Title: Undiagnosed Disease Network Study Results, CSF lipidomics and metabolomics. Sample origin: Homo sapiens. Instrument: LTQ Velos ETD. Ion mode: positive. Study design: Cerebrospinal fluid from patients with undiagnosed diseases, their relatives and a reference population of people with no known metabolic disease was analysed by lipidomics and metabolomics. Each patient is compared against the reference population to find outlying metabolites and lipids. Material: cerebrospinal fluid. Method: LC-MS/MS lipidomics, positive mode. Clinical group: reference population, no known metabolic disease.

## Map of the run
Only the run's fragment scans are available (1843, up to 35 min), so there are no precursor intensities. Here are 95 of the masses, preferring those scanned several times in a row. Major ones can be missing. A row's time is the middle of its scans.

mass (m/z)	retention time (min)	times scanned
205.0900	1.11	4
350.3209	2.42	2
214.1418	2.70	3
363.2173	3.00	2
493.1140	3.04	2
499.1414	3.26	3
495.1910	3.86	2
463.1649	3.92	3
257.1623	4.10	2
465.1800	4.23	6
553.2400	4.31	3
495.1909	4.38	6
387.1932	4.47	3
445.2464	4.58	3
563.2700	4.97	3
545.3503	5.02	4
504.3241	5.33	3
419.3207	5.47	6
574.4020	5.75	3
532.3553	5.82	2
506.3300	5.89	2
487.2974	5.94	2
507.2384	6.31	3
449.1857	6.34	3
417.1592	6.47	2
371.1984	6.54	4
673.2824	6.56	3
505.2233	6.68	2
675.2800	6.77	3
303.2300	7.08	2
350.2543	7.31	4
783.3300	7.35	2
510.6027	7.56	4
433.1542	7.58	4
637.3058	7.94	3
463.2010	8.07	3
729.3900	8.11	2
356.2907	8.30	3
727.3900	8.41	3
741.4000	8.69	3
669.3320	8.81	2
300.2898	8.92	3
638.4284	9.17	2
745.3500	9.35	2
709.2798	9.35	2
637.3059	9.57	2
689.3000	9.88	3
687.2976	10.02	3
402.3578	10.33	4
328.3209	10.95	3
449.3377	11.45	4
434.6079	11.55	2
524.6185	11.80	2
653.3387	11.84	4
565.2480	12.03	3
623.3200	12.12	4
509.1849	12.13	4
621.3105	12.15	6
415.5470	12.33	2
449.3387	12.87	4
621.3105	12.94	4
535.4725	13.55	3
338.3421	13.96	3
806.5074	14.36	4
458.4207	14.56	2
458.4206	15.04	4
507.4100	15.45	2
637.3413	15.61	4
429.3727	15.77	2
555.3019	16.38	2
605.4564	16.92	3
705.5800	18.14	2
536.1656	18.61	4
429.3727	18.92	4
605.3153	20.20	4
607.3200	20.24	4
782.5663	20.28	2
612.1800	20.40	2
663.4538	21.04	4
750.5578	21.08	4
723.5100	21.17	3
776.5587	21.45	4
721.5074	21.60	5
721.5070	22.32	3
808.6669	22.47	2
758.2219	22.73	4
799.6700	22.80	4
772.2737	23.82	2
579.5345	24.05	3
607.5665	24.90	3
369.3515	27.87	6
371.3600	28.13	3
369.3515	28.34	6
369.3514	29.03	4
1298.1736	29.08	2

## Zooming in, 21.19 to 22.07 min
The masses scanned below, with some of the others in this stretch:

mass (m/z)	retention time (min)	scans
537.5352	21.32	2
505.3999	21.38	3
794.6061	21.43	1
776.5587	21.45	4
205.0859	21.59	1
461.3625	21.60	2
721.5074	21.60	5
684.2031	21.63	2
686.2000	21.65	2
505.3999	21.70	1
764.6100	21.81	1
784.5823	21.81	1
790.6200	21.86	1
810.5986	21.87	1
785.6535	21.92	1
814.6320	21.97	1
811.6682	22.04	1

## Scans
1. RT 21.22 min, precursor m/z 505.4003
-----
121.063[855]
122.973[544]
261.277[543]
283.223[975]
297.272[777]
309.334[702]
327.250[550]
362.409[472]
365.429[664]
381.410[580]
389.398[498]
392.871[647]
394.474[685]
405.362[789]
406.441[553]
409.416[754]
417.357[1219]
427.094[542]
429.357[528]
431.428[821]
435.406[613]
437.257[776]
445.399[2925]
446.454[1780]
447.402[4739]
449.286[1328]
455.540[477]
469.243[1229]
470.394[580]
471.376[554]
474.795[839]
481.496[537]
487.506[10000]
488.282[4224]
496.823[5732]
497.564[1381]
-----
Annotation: Ion formula probably C30H53N2O4+. This scan alone may not settle the call.

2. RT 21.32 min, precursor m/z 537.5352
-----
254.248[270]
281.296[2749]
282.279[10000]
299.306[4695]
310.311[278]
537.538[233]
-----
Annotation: [M+H]+ of C34H68N2O2; a weak lead is N-[2-(hexadecanoylamino)ethyl]hexadecanamide, CCCCCCCCCCCCCCCC(=O)NCCNC(=O)CCCCCCCCCCCCCCC or something close to it. Estimated probability 0.57. Class: Fatty Acyls.
Assigned peaks:
  281.296: C18H37N2+
  282.279: C18H36NO+
  299.306: C18H39N2O+
  537.538: precursor

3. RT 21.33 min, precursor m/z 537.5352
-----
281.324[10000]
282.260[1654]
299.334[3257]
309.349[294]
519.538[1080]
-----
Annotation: The ion is C34H69N2O2+. This scan alone may not settle the call. Some main peaks are unassigned, so the spectrum may be mixed.

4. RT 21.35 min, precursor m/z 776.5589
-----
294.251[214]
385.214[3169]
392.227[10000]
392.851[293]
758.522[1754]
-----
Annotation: Probably PE 40:5, C45H80NO8P, as [M+H-H2O]+. This scan alone may not settle the call. Estimated probability 0.75.

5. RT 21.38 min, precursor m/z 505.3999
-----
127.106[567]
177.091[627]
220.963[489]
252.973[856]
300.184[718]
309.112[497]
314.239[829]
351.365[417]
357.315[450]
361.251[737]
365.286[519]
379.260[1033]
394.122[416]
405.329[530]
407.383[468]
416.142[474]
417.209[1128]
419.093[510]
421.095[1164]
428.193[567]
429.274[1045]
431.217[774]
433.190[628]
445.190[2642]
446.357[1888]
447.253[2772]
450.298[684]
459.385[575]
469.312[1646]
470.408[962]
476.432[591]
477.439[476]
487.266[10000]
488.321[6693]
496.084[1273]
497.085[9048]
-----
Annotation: Ion formula probably C30H53N2O4+. This scan alone may not settle the call.

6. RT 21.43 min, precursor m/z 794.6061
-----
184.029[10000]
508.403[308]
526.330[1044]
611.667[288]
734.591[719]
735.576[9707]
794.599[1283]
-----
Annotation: Ion C46H85NO7P+, likely [M+H]+ of C46H84NO7P; structure open. Estimated probability 0.71.
Assigned peaks:
  526.330: C28H49NO6P+
  794.599: precursor

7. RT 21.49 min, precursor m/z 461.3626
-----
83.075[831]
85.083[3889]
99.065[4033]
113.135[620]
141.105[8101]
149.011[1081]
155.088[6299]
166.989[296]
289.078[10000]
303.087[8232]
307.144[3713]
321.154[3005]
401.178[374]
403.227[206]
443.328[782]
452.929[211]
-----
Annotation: Ion formula probably C29H49O4+. This scan alone may not settle the call. Some main peaks are unassigned, so the spectrum may be mixed.

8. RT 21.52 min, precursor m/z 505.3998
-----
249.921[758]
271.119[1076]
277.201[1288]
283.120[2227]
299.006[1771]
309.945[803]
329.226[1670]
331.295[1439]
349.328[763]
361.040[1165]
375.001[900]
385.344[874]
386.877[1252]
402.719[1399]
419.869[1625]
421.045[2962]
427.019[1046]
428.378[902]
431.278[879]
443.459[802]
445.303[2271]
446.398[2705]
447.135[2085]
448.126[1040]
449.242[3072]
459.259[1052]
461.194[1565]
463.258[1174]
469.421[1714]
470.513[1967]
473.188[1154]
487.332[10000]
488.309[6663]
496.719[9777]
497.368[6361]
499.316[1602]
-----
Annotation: Ion formula probably C30H53N2O4+. This scan alone may not settle the call.

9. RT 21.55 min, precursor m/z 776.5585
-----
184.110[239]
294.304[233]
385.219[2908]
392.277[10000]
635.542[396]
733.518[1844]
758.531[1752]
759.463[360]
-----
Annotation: The ion is C45H79NO7P+. This scan alone may not settle the call.

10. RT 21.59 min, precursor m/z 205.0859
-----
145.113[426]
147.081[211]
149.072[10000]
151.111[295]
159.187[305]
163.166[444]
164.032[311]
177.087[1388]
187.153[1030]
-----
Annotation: The ion is C12H13O3+. This scan alone may not settle the call. Some main peaks are unassigned, so the spectrum may be mixed.

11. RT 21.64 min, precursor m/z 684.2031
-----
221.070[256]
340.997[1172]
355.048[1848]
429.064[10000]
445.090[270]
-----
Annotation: Likely siloxane background ion. This scan alone may not settle the call. Estimated probability 0.93.

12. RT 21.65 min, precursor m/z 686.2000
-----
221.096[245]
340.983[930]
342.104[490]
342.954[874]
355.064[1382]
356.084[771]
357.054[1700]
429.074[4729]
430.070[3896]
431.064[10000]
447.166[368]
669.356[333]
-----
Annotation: Likely siloxane background ion. This scan alone may not settle the call. Estimated probability 0.93.

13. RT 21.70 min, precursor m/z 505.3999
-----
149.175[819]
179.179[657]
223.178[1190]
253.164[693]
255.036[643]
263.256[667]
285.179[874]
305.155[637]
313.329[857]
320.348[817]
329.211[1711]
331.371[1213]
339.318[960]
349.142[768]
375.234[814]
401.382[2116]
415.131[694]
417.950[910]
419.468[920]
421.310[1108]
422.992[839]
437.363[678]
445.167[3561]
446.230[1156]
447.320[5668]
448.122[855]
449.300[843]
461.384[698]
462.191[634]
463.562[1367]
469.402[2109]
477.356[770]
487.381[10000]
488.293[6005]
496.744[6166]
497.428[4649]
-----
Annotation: Ion formula probably C30H53N2O4+. This scan alone may not settle the call.

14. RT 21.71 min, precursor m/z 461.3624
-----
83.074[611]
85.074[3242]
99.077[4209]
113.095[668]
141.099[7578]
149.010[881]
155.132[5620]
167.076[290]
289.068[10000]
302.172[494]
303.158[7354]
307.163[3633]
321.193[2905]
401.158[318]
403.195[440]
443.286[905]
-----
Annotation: Ion formula probably C29H49O4+. This scan alone may not settle the call. Some main peaks are unassigned, so the spectrum may be mixed.

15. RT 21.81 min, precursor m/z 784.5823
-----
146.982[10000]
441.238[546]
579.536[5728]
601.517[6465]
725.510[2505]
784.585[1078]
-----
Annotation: Ion formula probably C42H84NNaO8P+. Estimated probability 0.63. Class: Glycerophospholipids.
Assigned peaks:
  146.982: C2H5NaO4P+
  441.238: C21H39NaO6P+
  725.510: C39H75NaO8P+ (C3H9N lost)
  784.585: precursor

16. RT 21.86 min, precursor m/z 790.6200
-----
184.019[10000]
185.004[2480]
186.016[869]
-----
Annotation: Ion formula probably C47H84NO8+. This scan alone may not settle the call. Some main peaks are unassigned, so the spectrum may be mixed.

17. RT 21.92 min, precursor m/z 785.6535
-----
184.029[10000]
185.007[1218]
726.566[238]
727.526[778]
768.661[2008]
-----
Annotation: Tentatively the lipid SM 40:2;O2 (C45H89N2O6P, [M+H]+). This scan alone may not settle the call. Estimated probability 0.57.

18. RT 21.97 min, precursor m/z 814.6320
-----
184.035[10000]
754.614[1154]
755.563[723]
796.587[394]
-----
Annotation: Ion C46H89NO8P+, likely [M+H]+ of C46H88NO8P; structure open. Estimated probability 0.88. Class: Glycerophospholipids. This scan alone may not settle the call.
Assigned peaks:
  754.614: C44H85NO6P+ (C2H4O2 lost)
  755.563: C43H80O8P+ (C3H9N lost)

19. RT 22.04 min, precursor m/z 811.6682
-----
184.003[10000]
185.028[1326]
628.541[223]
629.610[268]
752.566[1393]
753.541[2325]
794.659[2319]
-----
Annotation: Ion formula probably C47H92N2O6P+. This scan alone may not settle the call.

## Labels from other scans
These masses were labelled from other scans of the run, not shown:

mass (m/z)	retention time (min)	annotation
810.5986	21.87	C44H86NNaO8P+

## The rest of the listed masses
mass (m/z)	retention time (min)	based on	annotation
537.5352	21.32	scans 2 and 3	tentatively N-[2-(hexadecanoylamino)ethyl]hexadecanamide or an isomer, C34H68N2O2 [M+H]+, usually a lab contaminant
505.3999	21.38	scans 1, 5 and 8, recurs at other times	tentatively C30H53N2O4+ (perhaps background, or a peak's tail)
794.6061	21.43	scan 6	probably C46H84NO7P [M+H]+
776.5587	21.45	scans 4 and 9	likely PE 40:5, C45H80NO8P [M+H-H2O]+
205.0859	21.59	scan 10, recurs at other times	probably C12H13O3+ (the spectrum may be mixed) (perhaps background, or a peak's tail)
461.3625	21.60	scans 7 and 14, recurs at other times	tentatively C29H49O4+ (the spectrum may be mixed) (perhaps background, or a peak's tail)
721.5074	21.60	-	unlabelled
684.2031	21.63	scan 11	probably a siloxane background ion
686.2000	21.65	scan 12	probably a siloxane background ion
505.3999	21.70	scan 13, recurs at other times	tentatively C30H53N2O4+ (perhaps background, or a peak's tail)
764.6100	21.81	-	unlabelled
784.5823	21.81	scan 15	tentatively C42H84NNaO8P+
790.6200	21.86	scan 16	tentatively C47H84NO8+ (the spectrum may be mixed)
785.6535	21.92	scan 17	tentatively SM 40:2;O2, C45H89N2O6P [M+H]+
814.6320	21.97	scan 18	probably C46H88NO8P [M+H]+
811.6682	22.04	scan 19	tentatively C47H92N2O6P+